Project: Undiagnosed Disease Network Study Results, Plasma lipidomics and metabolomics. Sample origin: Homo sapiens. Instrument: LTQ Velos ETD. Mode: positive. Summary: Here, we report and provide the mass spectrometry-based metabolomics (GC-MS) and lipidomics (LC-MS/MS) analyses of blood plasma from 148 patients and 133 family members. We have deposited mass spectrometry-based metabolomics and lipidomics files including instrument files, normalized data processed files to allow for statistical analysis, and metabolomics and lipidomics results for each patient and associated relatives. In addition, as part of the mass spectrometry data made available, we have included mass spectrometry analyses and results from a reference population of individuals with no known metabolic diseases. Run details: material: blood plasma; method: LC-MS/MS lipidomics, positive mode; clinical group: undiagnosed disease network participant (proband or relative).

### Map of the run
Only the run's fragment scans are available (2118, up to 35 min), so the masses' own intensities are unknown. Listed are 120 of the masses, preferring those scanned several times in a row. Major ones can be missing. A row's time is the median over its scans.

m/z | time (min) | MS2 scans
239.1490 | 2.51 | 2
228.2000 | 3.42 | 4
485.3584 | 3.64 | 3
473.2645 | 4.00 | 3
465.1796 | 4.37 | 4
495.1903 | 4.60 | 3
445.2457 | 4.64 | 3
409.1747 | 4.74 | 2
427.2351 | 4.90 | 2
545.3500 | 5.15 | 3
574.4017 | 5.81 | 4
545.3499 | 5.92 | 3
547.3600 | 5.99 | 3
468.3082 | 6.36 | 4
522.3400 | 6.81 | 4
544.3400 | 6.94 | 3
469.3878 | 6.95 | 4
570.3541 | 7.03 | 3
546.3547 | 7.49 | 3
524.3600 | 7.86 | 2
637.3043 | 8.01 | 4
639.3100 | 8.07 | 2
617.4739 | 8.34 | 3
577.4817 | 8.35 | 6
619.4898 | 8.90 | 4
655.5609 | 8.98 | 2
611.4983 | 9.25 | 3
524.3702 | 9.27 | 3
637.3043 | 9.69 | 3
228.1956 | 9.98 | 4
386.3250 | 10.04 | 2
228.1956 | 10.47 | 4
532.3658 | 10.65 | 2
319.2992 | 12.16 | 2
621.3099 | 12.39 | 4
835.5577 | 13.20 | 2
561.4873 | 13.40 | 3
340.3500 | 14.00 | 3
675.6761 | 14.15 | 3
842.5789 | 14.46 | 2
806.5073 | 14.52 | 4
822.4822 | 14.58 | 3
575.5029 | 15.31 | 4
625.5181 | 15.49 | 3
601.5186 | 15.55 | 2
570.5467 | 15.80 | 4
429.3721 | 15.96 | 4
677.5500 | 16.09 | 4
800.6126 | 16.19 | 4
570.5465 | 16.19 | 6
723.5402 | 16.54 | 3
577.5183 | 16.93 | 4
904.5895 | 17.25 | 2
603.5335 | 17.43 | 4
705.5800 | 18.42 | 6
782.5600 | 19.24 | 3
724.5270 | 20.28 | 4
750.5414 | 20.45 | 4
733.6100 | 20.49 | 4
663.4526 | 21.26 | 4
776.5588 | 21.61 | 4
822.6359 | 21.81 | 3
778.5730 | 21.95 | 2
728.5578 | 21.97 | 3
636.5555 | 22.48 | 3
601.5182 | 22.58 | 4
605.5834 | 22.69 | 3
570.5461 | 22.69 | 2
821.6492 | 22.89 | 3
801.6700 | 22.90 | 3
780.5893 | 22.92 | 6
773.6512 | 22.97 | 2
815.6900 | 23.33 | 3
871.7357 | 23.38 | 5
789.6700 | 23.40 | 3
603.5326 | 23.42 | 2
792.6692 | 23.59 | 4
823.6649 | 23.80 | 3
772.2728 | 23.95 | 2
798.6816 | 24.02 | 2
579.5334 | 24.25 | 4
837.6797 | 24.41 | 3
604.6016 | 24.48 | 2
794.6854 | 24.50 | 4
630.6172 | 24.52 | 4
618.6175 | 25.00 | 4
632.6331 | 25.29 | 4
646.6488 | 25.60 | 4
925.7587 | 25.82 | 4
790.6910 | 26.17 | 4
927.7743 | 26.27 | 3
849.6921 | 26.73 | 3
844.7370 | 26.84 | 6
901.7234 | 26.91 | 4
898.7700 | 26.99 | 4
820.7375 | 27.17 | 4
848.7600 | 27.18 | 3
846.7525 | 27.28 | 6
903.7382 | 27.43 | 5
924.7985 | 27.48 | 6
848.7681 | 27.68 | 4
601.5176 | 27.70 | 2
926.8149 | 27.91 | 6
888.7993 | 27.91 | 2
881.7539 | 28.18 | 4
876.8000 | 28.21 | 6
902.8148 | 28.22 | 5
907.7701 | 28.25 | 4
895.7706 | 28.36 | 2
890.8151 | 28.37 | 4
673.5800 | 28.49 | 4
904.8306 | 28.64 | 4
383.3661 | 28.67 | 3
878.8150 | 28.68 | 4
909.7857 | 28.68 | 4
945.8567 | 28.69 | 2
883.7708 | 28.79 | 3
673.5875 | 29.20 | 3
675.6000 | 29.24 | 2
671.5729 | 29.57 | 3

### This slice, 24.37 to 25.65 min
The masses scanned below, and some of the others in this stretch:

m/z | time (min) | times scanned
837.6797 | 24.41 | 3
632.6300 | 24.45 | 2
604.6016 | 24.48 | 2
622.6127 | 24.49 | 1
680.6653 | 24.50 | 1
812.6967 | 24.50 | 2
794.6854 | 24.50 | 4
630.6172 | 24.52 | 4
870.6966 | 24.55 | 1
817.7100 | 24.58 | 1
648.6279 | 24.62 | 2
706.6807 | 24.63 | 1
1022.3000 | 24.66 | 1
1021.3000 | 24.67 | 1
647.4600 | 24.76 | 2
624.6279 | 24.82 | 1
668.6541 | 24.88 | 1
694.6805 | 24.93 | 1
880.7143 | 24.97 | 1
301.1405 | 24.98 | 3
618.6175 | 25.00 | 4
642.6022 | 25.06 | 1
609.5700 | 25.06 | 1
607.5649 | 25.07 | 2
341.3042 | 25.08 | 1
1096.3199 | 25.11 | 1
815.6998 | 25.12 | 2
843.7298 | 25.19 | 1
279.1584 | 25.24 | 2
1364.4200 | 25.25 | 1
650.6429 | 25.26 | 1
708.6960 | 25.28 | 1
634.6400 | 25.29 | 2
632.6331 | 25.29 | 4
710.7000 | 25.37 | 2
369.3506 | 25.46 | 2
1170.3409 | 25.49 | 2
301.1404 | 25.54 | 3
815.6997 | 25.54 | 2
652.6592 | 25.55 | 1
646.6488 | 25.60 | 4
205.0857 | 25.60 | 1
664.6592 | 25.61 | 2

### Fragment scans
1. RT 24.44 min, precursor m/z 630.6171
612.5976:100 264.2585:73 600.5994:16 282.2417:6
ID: Ion formula probably C42H80NO2+. A better scan would help confirm this.

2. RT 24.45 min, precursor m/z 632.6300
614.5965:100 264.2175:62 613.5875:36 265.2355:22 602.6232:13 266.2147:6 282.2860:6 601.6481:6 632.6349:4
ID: The ion is C42H82NO2+. A better scan would help confirm this. Some main peaks are unassigned, so the spectrum may be mixed.

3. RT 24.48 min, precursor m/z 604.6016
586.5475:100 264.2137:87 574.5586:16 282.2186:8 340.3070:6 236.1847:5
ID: The ion is C40H78NO2+. A better scan would help confirm this. Some main peaks are unassigned, so the spectrum may be mixed.

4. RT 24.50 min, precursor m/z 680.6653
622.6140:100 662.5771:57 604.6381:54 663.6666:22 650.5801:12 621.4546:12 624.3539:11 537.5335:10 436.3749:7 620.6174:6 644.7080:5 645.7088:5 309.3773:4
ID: Reads as inorganic or metal-containing ion.

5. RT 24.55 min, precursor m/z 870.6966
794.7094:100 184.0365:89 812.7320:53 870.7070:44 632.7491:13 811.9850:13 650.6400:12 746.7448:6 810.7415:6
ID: Ion formula probably C50H97NO8P+. A better scan would help confirm this.

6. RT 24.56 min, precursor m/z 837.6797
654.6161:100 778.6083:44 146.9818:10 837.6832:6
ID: Likely the lipid SM 42:1;O2 (C47H95N2O6P, [M+Na]+).
Peak assignments:
- 146.9818 = C2H5NaO4P+
- 778.6083 = C44H86NNaO6P+ loss of C3H9N
- 837.6832 = C47H95N2NaO6P+ precursor

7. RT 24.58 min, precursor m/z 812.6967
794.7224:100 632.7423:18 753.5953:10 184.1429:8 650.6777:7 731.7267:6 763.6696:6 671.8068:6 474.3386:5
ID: Ion formula probably C48H94NO8+. A better scan would help confirm this. Some main peaks are unassigned, so the spectrum may be mixed.

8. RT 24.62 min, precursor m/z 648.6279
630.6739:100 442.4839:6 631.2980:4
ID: The ion is C42H82NO3+. A better scan would help confirm this. Some main peaks are unassigned, so the spectrum may be mixed.

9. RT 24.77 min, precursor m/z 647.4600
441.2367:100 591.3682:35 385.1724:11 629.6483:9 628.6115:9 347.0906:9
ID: The ion is C42H64O3P+. A better scan would help confirm this.

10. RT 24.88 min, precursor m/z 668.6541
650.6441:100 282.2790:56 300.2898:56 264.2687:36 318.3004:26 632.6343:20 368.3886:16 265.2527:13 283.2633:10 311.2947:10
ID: Likely the lipid Cer 42:0;O3 (C42H85NO4, [M+H]+).
Peak assignments:
- 264.2687 = C18H34N+
- 265.2527 = C18H33O+
- 282.2790 = C18H36NO+
- 283.2633 = C18H35O2+
- 300.2898 = C18H38NO2+
- 311.2947 = C20H39O2+
- 318.3004 = C18H40NO3+
- 368.3886 = C24H50NO+
- 632.6343 = C42H82NO2+ loss of 2 H2O
- 650.6441 = C42H84NO3+ loss of H2O

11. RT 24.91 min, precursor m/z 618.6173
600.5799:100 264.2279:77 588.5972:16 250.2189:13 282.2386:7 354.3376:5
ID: The ion is C41H80NO2+. A better scan would help confirm this.

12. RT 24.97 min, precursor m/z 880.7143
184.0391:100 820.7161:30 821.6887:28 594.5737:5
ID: A weak lead: PC O-44:4, C52H98NO7P, [M+H]+. A better scan would help confirm this.
Peak assignments:
- 184.0391 = C11H6NO2+

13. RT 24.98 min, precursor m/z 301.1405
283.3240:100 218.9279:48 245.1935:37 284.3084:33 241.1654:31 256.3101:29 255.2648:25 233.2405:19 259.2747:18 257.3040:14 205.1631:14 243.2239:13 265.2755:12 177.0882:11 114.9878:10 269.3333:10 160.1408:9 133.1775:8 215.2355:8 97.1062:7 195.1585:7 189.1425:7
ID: The ion is C16H22NaO4+. Another ion of the same compound would help confirm this. Some main peaks are unassigned, so the spectrum may be mixed.

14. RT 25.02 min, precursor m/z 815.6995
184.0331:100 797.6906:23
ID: Ion formula probably C47H96N2O6P+. A better scan would help confirm this. Some main peaks are unassigned, so the spectrum may be mixed.

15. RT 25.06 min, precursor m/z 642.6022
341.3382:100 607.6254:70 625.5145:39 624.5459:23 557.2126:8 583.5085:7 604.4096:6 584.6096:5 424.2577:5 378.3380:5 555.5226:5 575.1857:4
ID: Ion formula probably C39H80NO5+.

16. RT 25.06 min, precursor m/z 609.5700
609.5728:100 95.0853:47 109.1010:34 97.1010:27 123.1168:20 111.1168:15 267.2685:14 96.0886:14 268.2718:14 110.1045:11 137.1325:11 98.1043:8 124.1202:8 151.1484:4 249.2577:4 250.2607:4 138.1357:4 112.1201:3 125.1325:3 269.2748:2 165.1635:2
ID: Small ions: 151.1484 C11H19+, 137.1325 C10H17+, 125.1325 C9H17+, 123.1168 C9H15+, 111.1168 C8H15+, 109.1010 C8H13+, 97.1010 C7H13+, 95.0853 C7H11+. Ranked ion formulas (unconfirmed): C41H73N2O+, score 0.12.

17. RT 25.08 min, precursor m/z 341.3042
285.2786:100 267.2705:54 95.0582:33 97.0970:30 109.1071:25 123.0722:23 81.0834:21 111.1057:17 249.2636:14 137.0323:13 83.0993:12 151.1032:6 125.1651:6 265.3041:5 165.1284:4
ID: The ion is C21H41O3+. Some main peaks are unassigned, so the spectrum may be mixed.

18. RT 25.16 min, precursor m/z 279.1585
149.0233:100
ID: Ion C16H23O4+, likely [M+H]+ of C16H22O4; structure open. Class: Benzene and substituted derivatives.
Peak assignments:
- 149.0233 = C8H5O3+
Possible structures for C16H22O4 [M+H]+ (probability):
- Diisobutyl phthalate, CC(C)COC(=O)c1ccccc1C(=O)OCC(C)C (0.29)
- Dibutyl phthalate, CCCCOC(=O)c1ccccc1C(=O)OCCCC (0.07)
- Octyl hydrogen phthalate, CCCCCCCCOC(=O)c1ccccc1C(=O)O (0.05)
- not listed (0.59)

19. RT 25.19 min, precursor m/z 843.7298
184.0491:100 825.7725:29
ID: Likely the lipid SM 44:1;O2 (C49H99N2O6P, [M+H]+). A better scan would help confirm this.

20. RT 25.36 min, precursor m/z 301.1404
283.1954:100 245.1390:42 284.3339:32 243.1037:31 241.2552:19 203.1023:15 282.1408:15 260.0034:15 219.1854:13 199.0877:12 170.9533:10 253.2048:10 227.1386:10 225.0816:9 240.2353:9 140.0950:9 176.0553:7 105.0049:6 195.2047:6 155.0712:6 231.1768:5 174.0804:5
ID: The ion is C16H22NaO4+. Another ion of the same compound would help confirm this.

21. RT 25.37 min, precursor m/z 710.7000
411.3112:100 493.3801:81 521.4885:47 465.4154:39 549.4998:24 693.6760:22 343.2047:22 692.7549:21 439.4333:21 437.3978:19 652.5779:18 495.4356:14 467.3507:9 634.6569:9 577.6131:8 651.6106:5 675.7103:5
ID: Ion formula probably C45H92NO4+. Some main peaks are unassigned, so the spectrum may be mixed.

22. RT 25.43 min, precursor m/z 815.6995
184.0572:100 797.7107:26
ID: Ion formula probably C47H96N2O6P+. A better scan would help confirm this. Some main peaks are unassigned, so the spectrum may be mixed.

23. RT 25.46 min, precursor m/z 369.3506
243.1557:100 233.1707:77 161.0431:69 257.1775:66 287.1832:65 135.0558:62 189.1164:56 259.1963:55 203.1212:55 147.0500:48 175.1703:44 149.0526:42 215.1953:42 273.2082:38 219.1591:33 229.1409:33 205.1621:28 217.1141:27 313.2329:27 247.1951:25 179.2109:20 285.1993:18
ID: The ion is C27H45+. A better scan would help confirm this. Some main peaks are unassigned, so the spectrum may be mixed.

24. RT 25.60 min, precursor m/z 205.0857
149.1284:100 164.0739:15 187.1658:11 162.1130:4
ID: Ion formula probably C12H13O3+. A better scan would help confirm this. Some main peaks are unassigned, so the spectrum may be mixed.

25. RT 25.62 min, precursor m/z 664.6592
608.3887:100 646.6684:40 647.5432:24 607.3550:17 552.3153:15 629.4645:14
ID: Ion formula probably C43H86NO3+. A better scan would help confirm this. Some main peaks are unassigned, so the spectrum may be mixed.

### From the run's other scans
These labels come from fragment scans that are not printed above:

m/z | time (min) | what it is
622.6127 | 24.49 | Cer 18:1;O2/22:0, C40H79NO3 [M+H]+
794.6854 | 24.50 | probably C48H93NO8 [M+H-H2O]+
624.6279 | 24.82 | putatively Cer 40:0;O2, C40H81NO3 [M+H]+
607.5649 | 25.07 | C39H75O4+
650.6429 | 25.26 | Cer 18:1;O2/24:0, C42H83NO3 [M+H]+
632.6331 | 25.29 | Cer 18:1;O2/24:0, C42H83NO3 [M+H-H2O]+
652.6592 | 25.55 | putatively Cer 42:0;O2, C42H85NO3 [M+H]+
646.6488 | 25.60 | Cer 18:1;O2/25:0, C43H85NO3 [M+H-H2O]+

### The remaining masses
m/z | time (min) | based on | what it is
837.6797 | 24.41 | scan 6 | likely SM 42:1;O2, C47H95N2O6P [M+Na]+
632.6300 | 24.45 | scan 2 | probably C42H82NO2+ (the spectrum may be mixed)
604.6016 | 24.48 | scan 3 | probably C40H78NO2+ (the spectrum may be mixed)
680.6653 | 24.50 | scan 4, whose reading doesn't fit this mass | unlabelled
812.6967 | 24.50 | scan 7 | tentatively C48H94NO8+ (the spectrum may be mixed)
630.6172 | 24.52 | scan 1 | tentatively C42H80NO2+
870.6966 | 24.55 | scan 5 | tentatively C50H97NO8P+
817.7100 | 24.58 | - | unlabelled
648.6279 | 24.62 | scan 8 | probably C42H82NO3+ (the spectrum may be mixed)
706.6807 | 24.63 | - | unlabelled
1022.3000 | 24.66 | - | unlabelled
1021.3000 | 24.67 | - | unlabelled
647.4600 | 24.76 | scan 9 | probably C42H64O3P+
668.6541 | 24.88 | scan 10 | likely Cer 42:0;O3, C42H85NO4 [M+H]+
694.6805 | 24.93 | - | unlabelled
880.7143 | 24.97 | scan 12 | tentatively PC O-44:4, C52H98NO7P [M+H]+
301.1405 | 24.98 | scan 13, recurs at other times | probably C16H22NaO4+ (the spectrum may be mixed) (perhaps background, or a peak's tail)
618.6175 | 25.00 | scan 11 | probably C41H80NO2+
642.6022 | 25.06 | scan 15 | tentatively C39H80NO5+
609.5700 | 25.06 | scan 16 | unlabelled
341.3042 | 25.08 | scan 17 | probably C21H41O3+ (the spectrum may be mixed)
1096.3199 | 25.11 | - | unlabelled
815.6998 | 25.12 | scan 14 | tentatively C47H96N2O6P+ (the spectrum may be mixed)
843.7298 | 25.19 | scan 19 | likely SM 44:1;O2, C49H99N2O6P [M+H]+
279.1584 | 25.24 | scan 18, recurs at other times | probably C16H22O4 [M+H]+ (perhaps background, or a peak's tail)
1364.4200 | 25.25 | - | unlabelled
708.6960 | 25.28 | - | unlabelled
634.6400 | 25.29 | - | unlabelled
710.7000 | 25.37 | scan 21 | tentatively C45H92NO4+ (the spectrum may be mixed)
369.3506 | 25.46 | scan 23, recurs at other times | probably C27H45+ (the spectrum may be mixed) (perhaps background, or a peak's tail)
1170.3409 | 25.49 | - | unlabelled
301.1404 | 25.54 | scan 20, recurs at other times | probably C16H22NaO4+ (perhaps background, or a peak's tail)
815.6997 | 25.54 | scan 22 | tentatively C47H96N2O6P+ (the spectrum may be mixed)
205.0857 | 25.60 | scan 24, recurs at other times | tentatively C12H13O3+ (the spectrum may be mixed) (perhaps background, or a peak's tail)
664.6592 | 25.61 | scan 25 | tentatively C43H86NO3+ (the spectrum may be mixed)